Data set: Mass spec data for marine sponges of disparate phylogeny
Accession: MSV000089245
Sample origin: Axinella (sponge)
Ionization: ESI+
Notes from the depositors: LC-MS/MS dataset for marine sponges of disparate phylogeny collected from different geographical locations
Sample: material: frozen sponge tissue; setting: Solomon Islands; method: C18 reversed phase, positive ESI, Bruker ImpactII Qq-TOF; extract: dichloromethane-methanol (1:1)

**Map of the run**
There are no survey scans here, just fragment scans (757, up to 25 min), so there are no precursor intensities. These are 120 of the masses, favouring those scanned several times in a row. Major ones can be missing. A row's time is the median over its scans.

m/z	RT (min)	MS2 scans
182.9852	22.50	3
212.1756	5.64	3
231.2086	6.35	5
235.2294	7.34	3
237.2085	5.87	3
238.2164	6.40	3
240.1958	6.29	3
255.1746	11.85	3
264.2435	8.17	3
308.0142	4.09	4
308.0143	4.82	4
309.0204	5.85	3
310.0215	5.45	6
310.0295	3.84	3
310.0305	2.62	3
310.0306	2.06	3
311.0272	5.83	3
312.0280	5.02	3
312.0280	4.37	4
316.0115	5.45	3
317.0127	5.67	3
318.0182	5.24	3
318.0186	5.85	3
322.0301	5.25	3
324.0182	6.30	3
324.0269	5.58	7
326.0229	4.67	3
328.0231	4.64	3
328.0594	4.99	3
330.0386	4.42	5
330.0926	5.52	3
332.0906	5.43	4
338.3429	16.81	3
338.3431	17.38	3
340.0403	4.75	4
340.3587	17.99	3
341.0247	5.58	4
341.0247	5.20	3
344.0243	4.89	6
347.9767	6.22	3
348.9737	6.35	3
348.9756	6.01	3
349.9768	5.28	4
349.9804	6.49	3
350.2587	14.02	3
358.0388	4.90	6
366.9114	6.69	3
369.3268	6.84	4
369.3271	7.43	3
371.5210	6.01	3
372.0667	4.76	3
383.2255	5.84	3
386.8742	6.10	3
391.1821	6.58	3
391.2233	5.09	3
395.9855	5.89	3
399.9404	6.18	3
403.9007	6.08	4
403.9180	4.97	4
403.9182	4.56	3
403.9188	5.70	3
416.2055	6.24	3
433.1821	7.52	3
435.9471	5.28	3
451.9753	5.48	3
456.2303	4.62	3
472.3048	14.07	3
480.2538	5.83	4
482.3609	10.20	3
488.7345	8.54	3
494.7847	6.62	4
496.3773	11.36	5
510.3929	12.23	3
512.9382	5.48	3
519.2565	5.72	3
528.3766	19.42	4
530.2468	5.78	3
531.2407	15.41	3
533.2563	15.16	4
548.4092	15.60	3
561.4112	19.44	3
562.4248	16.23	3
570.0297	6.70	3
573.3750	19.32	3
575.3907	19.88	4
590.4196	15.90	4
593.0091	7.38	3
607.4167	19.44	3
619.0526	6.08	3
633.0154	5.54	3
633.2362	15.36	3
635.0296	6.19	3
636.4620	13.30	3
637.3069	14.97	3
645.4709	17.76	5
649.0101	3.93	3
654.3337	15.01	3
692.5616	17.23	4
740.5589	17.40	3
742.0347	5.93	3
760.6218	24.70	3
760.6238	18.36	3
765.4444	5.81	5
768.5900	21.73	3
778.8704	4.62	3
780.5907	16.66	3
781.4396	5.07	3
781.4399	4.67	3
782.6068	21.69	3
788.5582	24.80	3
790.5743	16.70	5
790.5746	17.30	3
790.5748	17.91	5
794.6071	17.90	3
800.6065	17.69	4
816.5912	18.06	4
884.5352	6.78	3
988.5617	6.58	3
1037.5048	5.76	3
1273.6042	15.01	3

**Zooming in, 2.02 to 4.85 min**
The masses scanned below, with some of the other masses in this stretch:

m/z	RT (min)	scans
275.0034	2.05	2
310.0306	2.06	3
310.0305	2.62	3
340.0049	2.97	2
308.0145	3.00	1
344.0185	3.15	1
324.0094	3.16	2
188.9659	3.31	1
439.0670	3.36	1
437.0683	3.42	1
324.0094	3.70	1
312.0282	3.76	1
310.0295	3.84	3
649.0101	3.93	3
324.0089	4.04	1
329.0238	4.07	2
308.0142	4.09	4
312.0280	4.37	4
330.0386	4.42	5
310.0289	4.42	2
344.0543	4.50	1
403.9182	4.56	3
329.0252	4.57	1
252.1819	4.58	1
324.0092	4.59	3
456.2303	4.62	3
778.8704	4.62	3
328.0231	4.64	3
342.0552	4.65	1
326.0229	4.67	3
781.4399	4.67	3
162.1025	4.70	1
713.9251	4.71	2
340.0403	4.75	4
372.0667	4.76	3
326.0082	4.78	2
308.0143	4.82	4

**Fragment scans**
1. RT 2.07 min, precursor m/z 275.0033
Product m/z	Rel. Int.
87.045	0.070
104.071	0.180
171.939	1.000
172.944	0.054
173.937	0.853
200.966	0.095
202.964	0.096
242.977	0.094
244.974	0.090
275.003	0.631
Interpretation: Likely formula C9H11BrN2O3 ([M+H]+, ion C9H12BrN2O3+).
Fragment ions: 275.003 = C9H12BrN2O3+ precursor | 242.977 = C8H8BrN2O2+ | 200.966 = C6H6BrN2O+ | 171.939 = C5H3BrNO+ | 104.071 = C4H10NO2+ | 87.045 = C4H7O2+
Structure candidates for C9H11BrN2O3 [M+H]+, most likely first: methyl 3-[(4-bromo-1H-pyrrole-2-carbonyl)amino]propanoate, COC(=O)CCNC(=O)c1cc(Br)c[nH]1: 0.46 | methyl 3-[(5-bromo-1H-pyrrole-2-carbonyl)amino]propanoate, COC(=O)CCNC(=O)c1ccc(Br)[nH]1: 0.03 | none of these: 0.51

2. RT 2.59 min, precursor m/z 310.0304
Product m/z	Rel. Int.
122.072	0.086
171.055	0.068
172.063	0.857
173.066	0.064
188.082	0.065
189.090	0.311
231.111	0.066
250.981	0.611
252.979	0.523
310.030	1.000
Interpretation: Likely formula C11H12BrN5O ([M+H]+, ion C11H13BrN5O+).
Fragment ions: 310.030 = C11H13BrN5O+ precursor | 250.981 = C10H8BrN2O+ | 189.090 = C10H11N3O+• | 188.082 = C10H10N3O+ | 171.055 = C10H7N2O+ | 122.072 = C6H8N3+
Structure candidates for C11H12BrN5O [M+H]+, most likely first: Monobromoisophakellin, NC1=NC23CCCN2C(=O)c2[nH]cc(Br)c2C3N1: 0.18 | monobromophakellin, NC1=NC23CCCN2C(=O)c2cc(Br)cn2C3N1: 0.09 | NC1=NC2n3c(Br)ccc3C(=O)N3CCCC23N1: 0.07 | NC1=NC2c3cc(Br)[nH]c3C(=O)N3CCCC23N1 (in silico): 0.03 | none of these: 0.63

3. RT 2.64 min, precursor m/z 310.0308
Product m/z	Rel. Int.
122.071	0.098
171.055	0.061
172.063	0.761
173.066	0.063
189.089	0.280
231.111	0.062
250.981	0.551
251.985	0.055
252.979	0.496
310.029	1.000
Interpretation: Likely formula C11H12BrN5O ([M+H]+, ion C11H13BrN5O+).
Fragment ions: 310.029 = C11H13BrN5O+ precursor | 250.981 = C10H8BrN2O+ | 189.089 = C10H11N3O+• | 172.063 = C8H6N5+ | 171.055 = C10H7N2O+ | 122.071 = C6H8N3+
Structure candidates for C11H12BrN5O [M+H]+, most likely first: Monobromoisophakellin, NC1=NC23CCCN2C(=O)c2[nH]cc(Br)c2C3N1: 0.18 | monobromophakellin, NC1=NC23CCCN2C(=O)c2cc(Br)cn2C3N1: 0.09 | NC1=NC2n3c(Br)ccc3C(=O)N3CCCC23N1: 0.07 | NC1=NC2c3cc(Br)[nH]c3C(=O)N3CCCC23N1 (in silico): 0.03 | none of these: 0.63

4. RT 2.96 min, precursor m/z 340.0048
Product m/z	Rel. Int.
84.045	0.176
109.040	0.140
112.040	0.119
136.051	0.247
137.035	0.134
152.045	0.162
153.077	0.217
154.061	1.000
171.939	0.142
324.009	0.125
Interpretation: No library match. Tentative formulas, best first: C11H11BrN5O3+, score 0.13. Small ions: 112.040 C5H6NO2+, 109.040 C5H5N2O+, 84.045 C4H6NO+. Possible markers: 84.045 (glutamate or glutamine fragment).

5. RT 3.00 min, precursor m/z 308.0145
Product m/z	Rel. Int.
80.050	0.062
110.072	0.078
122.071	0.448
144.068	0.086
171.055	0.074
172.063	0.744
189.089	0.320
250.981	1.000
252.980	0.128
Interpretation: Likely formula C11H10BrN5O ([M+H]+, ion C11H11BrN5O+).
Fragment ions: 250.981 = C10H8BrN2O+ | 189.089 = C10H11N3O+• | 172.063 = C8H6N5+ | 171.055 = C10H7N2O+ | 122.071 = C6H8N3+ | 110.072 = C5H8N3+ | 80.050 = C5H6N+

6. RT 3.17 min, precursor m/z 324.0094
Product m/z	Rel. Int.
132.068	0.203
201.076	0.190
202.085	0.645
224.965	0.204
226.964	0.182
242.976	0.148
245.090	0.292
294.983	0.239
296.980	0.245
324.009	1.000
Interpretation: Likely formula C11H10BrN5O2 ([M+H]+, ion C11H11BrN5O2+). Likely class: Pyrroloazepines.
Fragment ions: 324.009 = C11H11BrN5O2+ precursor | 294.983 = C10H8BrN4O2+ | 245.090 = C11H11N5O2+• | 242.976 = C8H8BrN2O2+ | 224.965 = C8H6BrN2O+ | 202.085 = C10H10N4O+• | 201.076 = C10H9N4O+ | 132.068 = C8H8N2+•
Structure candidates for C11H10BrN5O2 [M+H]+, most likely first: Nc1nc(O)c(C2=CCNC(=O)c3[nH]c(Br)cc32)[nH]1: 0.07 | Nc1nc(O)c(C2=CCNC(=O)c3[nH]cc(Br)c32)[nH]1: 0.07 | none of these: 0.86

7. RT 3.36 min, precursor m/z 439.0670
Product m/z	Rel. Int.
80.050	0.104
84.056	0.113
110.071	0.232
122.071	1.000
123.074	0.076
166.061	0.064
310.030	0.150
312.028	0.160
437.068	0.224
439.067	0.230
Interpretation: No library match. Formula: undetermined. Small ions: 110.071 C5H8N3+, 80.050 C5H6N+. Possible markers: 110.071 (histidine immonium).

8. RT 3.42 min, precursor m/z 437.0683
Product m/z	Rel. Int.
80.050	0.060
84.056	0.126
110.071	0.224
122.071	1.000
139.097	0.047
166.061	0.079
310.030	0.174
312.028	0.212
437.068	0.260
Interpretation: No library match. Formula: undetermined. Small ions: 122.071 C6H8N3+, 80.050 C5H6N+.

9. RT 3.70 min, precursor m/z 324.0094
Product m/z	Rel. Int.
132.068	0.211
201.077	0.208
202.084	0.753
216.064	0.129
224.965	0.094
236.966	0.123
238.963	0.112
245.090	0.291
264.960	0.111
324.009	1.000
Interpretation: Likely formula C11H10BrN5O2 ([M+H]+, ion C11H11BrN5O2+).
Fragment ions: 324.009 = C11H11BrN5O2+ precursor | 264.960 = C10H6BrN2O2+ | 245.090 = C11H11N5O2+• | 236.966 = C9H6BrN2O+ | 216.064 = C10H8N4O2+• | 202.084 = C10H10N4O+• | 201.077 = C10H9N4O+ | 132.068 = C8H8N2+•
Structure candidates for C11H10BrN5O2 [M+H]+, most likely first: Nc1nc(O)c(C2=CCNC(=O)c3[nH]c(Br)cc32)[nH]1: 0.07 | Nc1nc(O)c(C2=CCNC(=O)c3[nH]cc(Br)c32)[nH]1: 0.07 | none of these: 0.86

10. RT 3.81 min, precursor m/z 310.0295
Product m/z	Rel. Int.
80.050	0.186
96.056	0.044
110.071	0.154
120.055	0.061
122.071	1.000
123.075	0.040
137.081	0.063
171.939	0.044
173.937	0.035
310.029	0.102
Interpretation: Neutral formula C11H12BrN5O ([M+H]+); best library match N-[3-(2-amino-1H-imidazol-5-yl)prop-2-enyl]-4-bromo-1H-pyrrole-2-carboxamide, SMILES Nc1nc(C=CCNC(=O)c2cc(Br)c[nH]2)c[nH]1.
Fragment ions: 310.029 = C11H13BrN5O+ precursor | 171.939 = C5H3BrNO+ (piece *C(=O)c1cc(Br)c[nH]1) | 137.081 = C6H9N4+ (piece *NCC=Cc1c[nH]c(N)n1) | 122.071 = C6H8N3+ (piece *CC=Cc1c[nH]c(N)n1) | 120.055 = C6H6N3+ | 110.071 = C5H8N3+ (piece *C=Cc1c[nH]c(N)n1) | 96.056 = C4H6N3+ | 80.050 = C5H6N+

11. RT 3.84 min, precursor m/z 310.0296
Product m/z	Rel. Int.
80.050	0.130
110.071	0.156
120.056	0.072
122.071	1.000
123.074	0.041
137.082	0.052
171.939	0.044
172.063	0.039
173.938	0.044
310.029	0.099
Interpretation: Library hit: N-[3-(2-amino-1H-imidazol-5-yl)prop-2-enyl]-4-bromo-1H-pyrrole-2-carboxamide; C11H12BrN5O; [M+H]+; Nc1nc(C=CCNC(=O)c2cc(Br)c[nH]2)c[nH]1.
Fragment ions: 310.029 = C11H13BrN5O+ precursor | 171.939 = C5H3BrNO+ (piece *C(=O)c1cc(Br)c[nH]1) | 137.082 = C6H9N4+ (piece *NCC=Cc1c[nH]c(N)n1) | 122.071 = C6H8N3+ (piece *CC=Cc1c[nH]c(N)n1) | 120.056 = C6H6N3+ | 110.071 = C5H8N3+ (piece *C=Cc1c[nH]c(N)n1) | 80.050 = C5H6N+

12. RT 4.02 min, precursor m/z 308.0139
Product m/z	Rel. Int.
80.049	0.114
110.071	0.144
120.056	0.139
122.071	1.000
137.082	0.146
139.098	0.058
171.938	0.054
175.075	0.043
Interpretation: Likely formula C11H10BrN5O ([M+H]+, ion C11H11BrN5O+).
Fragment ions: 137.082 = C6H9N4+ | 122.071 = C6H8N3+ | 120.056 = C6H6N3+ | 110.071 = C5H8N3+ | 80.049 = C5H6N+

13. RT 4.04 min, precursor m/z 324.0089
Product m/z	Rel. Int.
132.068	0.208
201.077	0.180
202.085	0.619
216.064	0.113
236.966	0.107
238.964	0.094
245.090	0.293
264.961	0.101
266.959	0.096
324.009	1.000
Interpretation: Likely formula C11H10BrN5O2 ([M+H]+, ion C11H11BrN5O2+).
Fragment ions: 324.009 = C11H11BrN5O2+ precursor | 264.961 = C10H6BrN2O2+ | 245.090 = C11H11N5O2+• | 236.966 = C9H6BrN2O+ | 216.064 = C10H8N4O2+• | 202.085 = C10H10N4O+• | 201.077 = C10H9N4O+ | 132.068 = C8H8N2+•
Structure candidates for C11H10BrN5O2 [M+H]+, most likely first: Nc1nc(O)c(C2=CCNC(=O)c3[nH]c(Br)cc32)[nH]1: 0.07 | Nc1nc(O)c(C2=CCNC(=O)c3[nH]cc(Br)c32)[nH]1: 0.07 | none of these: 0.86

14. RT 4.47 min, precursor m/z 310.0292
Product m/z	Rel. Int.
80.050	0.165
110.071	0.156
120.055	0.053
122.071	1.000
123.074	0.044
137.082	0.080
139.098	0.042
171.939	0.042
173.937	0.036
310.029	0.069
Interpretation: C11H12BrN5O, seen as [M+H]+. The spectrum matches N-[3-(2-amino-1H-imidazol-5-yl)prop-2-enyl]-4-bromo-1H-pyrrole-2-carboxamide, c1[nH]c(C(=O)NCC=Cc2c[nH]c(N)n2)cc1Br (MSI level 2).
Fragment ions: 310.029 = C11H13BrN5O+ precursor | 171.939 = C5H3BrNO+ (piece *C(=O)c1cc(Br)c[nH]1) | 139.098 = C6H11N4+ (piece *NCC=Cc1c[nH]c(N)n1) | 137.082 = C6H9N4+ (piece *NCC=Cc1c[nH]c(N)n1) | 122.071 = C6H8N3+ (piece *CC=Cc1c[nH]c(N)n1) | 120.055 = C6H6N3+ | 110.071 = C5H8N3+ (piece *C=Cc1c[nH]c(N)n1) | 80.050 = C5H6N+

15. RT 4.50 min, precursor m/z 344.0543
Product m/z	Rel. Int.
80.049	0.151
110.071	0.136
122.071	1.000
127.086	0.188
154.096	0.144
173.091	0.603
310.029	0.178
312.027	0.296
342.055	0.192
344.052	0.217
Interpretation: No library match. Formula: undetermined. Mass differences fit CH4O to 312.027. Small ions: 122.071 C6H8N3+, 110.071 C5H8N3+, 80.049 C5H6N+.

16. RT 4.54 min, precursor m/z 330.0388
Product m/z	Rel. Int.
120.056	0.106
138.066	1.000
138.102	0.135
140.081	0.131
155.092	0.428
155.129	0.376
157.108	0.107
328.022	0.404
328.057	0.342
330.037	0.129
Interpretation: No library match. Formula: undetermined. Small ions: 140.081 C6H10N3O+, 138.066 C6H8N3O+.

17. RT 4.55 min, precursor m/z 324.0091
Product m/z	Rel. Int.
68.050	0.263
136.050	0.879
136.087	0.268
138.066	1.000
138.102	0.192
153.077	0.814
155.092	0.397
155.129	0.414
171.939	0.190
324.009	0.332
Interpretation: Likely formula C11H10BrN5O2 ([M+H]+, ion C11H11BrN5O2+).
Fragment ions: 324.009 = C11H11BrN5O2+ precursor | 171.939 = C5H3BrNO+ | 153.077 = C6H9N4O+ | 138.066 = C6H8N3O+ | 136.087 = C7H10N3+ | 136.050 = C6H6N3O+ | 68.050 = C4H6N+

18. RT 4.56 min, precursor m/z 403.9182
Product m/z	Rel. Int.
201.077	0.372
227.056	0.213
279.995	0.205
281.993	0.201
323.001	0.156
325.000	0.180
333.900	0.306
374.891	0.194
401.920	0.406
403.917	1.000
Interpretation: Likely inorganic or metal-containing ion.

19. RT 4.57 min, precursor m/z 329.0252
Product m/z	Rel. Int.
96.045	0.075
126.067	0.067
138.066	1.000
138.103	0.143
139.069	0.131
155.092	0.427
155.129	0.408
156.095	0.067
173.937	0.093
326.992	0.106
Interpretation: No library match. Formula: undetermined. Small ions: 96.045 C5H6NO+.

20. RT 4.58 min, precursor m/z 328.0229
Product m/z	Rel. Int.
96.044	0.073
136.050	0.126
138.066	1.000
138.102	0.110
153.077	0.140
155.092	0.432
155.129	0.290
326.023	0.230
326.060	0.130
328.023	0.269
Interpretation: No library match. Formula: undetermined. Small ions: 138.066 C6H8N3O+.

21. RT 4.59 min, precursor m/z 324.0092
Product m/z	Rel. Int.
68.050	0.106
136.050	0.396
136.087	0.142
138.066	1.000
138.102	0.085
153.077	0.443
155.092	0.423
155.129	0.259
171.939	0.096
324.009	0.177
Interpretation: Likely formula C11H10BrN5O2 ([M+H]+, ion C11H11BrN5O2+).
Fragment ions: 324.009 = C11H11BrN5O2+ precursor | 171.939 = C5H3BrNO+ | 153.077 = C6H9N4O+ | 138.066 = C6H8N3O+ | 136.087 = C7H10N3+ | 136.050 = C6H6N3O+ | 68.050 = C4H6N+

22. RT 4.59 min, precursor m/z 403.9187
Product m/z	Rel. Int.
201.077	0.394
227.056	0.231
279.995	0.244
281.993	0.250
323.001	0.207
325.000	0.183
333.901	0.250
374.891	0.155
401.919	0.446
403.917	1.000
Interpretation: Likely inorganic or metal-containing ion. A better scan would help confirm this.

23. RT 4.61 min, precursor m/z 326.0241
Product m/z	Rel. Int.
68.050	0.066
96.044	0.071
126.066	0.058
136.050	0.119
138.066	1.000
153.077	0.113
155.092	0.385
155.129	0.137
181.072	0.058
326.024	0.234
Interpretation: Likely formula C11H12BrN5O2 ([M+H]+, ion C11H13BrN5O2+). A better scan would help confirm this.
Fragment ions: 326.024 = C11H13BrN5O2+ precursor | 181.072 = C7H9N4O2+ | 155.092 = C6H11N4O+ | 153.077 = C6H9N4O+ | 138.066 = C6H8N3O+ | 136.050 = C6H6N3O+ | 126.066 = C5H8N3O+ | 96.044 = C5H6NO+ | 68.050 = C4H6N+
Structure candidates for C11H12BrN5O2 [M+H]+, most likely first: Nc1nc(O)c(C2CCNC(=O)c3[nH]c(Br)cc32)[nH]1: 0.20 | N=C1NC(=O)C(=CCCNC(=O)c2cc(Br)c[nH]2)N1: 0.15 | none of these: 0.65

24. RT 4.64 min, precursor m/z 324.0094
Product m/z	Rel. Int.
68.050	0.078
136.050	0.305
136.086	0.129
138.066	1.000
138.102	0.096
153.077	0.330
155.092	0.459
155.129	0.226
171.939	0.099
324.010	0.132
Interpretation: Likely formula C11H10BrN5O2 ([M+H]+, ion C11H11BrN5O2+).
Fragment ions: 324.010 = C11H11BrN5O2+ precursor | 171.939 = C5H3BrNO+ | 153.077 = C6H9N4O+ | 138.066 = C6H8N3O+ | 136.086 = C7H10N3+ | 136.050 = C6H6N3O+ | 68.050 = C4H6N+

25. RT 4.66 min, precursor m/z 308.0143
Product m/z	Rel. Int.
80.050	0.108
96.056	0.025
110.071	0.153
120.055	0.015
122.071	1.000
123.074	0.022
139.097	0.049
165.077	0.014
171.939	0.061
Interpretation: Likely formula C11H10BrN5O ([M+H]+, ion C11H11BrN5O+).
Fragment ions: 171.939 = C5H3BrNO+ | 122.071 = C6H8N3+ | 110.071 = C5H8N3+ | 80.050 = C5H6N+

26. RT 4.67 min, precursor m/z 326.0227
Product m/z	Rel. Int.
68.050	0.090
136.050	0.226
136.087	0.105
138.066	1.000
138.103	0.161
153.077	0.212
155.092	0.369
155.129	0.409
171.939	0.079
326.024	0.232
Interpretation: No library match. Formula: undetermined. Small ions: 68.050 C4H6N+.

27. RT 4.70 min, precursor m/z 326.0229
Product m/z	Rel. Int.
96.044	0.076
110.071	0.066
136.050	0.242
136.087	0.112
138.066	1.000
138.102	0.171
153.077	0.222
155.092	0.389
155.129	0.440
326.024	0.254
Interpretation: Tentative composition C11H13BrN5O2+. A better scan would help confirm this.
Fragment ions: 326.024 = C11H13BrN5O2+ precursor | 155.092 = C6H11N4O+ | 153.077 = C6H9N4O+ | 138.102 = C7H12N3+ | 138.066 = C6H8N3O+ | 136.087 = C7H10N3+ | 136.050 = C6H6N3O+ | 110.071 = C5H8N3+ | 96.044 = C5H6NO+
Structure candidates for C11H12BrN5O2 [M+H]+, most likely first: Nc1nc(O)c(C2CCNC(=O)c3[nH]c(Br)cc32)[nH]1: 0.17 | N=C1NC(=O)C(=CCCNC(=O)c2cc(Br)c[nH]2)N1: 0.13 | none of these: 0.70

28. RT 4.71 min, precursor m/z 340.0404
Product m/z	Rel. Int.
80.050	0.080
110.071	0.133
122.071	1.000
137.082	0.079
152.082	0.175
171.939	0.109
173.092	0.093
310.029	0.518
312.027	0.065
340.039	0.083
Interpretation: Likely formula C12H14BrN5O2 ([M+H]+, ion C12H15BrN5O2+).
Fragment ions: 340.039 = C12H15BrN5O2+ precursor | 310.029 = C11H13BrN5O+ | 171.939 = C5H3BrNO+ | 152.082 = C7H10N3O+ | 137.082 = C6H9N4+ | 122.071 = C6H8N3+ | 110.071 = C5H8N3+ | 80.050 = C5H6N+

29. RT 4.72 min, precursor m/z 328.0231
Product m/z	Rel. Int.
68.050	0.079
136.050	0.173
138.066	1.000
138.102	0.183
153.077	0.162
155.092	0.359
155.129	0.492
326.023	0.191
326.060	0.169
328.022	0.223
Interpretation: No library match. Formula: undetermined. Small ions: 138.066 C6H8N3O+, 68.050 C4H6N+.

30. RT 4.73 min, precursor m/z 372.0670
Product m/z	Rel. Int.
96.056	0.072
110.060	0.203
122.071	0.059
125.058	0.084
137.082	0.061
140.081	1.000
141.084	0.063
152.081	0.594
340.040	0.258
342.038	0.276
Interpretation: Likely formula C13H18BrN5O3 ([M+H]+, ion C13H19BrN5O3+).
Fragment ions: 340.040 = C12H15BrN5O2+ | 152.081 = C7H10N3O+ | 140.081 = C6H10N3O+ | 137.082 = C6H9N4+ | 122.071 = C6H8N3+ | 110.060 = C6H8NO+ | 96.056 = C4H6N3+

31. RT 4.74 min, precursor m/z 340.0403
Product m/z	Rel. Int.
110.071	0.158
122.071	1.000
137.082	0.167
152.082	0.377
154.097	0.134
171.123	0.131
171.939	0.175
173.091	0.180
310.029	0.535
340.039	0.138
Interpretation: Likely formula C12H14BrN5O2 ([M+H]+, ion C12H15BrN5O2+).
Fragment ions: 340.039 = C12H15BrN5O2+ precursor | 310.029 = C11H13BrN5O+ | 154.097 = C7H12N3O+ | 152.082 = C7H10N3O+ | 137.082 = C6H9N4+ | 122.071 = C6H8N3+ | 110.071 = C5H8N3+

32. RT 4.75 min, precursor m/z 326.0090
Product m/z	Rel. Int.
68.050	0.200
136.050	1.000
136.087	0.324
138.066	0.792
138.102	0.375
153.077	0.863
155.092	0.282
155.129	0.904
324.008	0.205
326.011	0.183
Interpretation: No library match. Formula: undetermined. Small ions: 68.050 C4H6N+.

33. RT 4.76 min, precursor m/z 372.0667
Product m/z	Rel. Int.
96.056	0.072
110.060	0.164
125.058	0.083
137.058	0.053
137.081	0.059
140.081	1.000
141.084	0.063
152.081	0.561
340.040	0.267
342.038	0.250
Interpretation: Likely formula C13H18BrN5O3 ([M+H]+, ion C13H19BrN5O3+).
Fragment ions: 340.040 = C12H15BrN5O2+ | 152.081 = C7H10N3O+ | 140.081 = C6H10N3O+ | 137.081 = C6H9N4+ | 110.060 = C6H8NO+ | 96.056 = C4H6N3+

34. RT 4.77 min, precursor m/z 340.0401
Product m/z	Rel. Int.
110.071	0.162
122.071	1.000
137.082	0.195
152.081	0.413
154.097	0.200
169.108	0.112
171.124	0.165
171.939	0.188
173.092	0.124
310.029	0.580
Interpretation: Likely formula C12H14BrN5O2 ([M+H]+, ion C12H15BrN5O2+).
Fragment ions: 310.029 = C11H13BrN5O+ | 171.939 = C5H3BrNO+ | 169.108 = C7H13N4O+ | 154.097 = C7H12N3O+ | 152.081 = C7H10N3O+ | 137.082 = C6H9N4+ | 122.071 = C6H8N3+ | 110.071 = C5H8N3+

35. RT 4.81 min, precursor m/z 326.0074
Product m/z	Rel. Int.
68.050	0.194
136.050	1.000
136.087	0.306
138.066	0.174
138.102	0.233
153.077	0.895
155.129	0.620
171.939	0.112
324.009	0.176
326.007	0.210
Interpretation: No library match. Formula: undetermined. Small ions: 68.050 C4H6N+.

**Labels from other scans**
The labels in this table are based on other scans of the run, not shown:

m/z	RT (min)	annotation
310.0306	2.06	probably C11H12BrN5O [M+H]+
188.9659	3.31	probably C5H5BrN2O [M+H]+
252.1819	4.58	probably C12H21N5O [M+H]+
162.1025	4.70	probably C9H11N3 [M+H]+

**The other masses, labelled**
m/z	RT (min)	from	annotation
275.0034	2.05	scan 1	probably C9H11BrN2O3 [M+H]+
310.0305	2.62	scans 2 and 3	probably C11H12BrN5O [M+H]+
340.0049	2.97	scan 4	unlabelled
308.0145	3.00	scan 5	probably C11H10BrN5O [M+H]+
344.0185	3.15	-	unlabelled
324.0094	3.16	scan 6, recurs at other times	probably C11H10BrN5O2 [M+H]+ (perhaps background, or a peak's tail)
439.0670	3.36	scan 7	unlabelled
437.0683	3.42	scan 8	unlabelled
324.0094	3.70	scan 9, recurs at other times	probably C11H10BrN5O2 [M+H]+ (perhaps background, or a peak's tail)
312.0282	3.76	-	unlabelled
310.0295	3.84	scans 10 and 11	putatively N-[3-(2-amino-1H-imidazol-5-yl)prop-2-enyl]-4-bromo-1H-pyrrole-2-carboxamide, C11H12BrN5O [M+H]+
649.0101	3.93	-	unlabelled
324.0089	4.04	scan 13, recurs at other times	probably C11H10BrN5O2 [M+H]+ (perhaps background, or a peak's tail)
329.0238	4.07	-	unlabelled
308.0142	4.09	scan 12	probably C11H10BrN5O [M+H]+
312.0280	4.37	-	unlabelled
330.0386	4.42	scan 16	unlabelled
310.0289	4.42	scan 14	putatively N-[3-(2-amino-1H-imidazol-5-yl)prop-2-enyl]-4-bromo-1H-pyrrole-2-carboxamide, C11H12BrN5O [M+H]+
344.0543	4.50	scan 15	unlabelled
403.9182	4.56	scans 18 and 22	probably an inorganic or metal-containing ion
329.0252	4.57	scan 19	unlabelled
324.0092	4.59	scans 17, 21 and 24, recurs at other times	probably C11H10BrN5O2 [M+H]+ (perhaps background, or a peak's tail)
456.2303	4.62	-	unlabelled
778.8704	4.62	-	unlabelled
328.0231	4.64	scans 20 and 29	unlabelled
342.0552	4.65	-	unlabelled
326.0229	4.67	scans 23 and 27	probably C11H12BrN5O2 [M+H]+
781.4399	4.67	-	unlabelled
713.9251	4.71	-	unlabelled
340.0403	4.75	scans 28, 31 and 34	probably C12H14BrN5O2 [M+H]+
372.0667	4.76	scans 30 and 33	probably C13H18BrN5O3 [M+H]+
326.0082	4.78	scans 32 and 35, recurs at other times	unlabelled (perhaps background, or a peak's tail)
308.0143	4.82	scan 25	probably C11H10BrN5O [M+H]+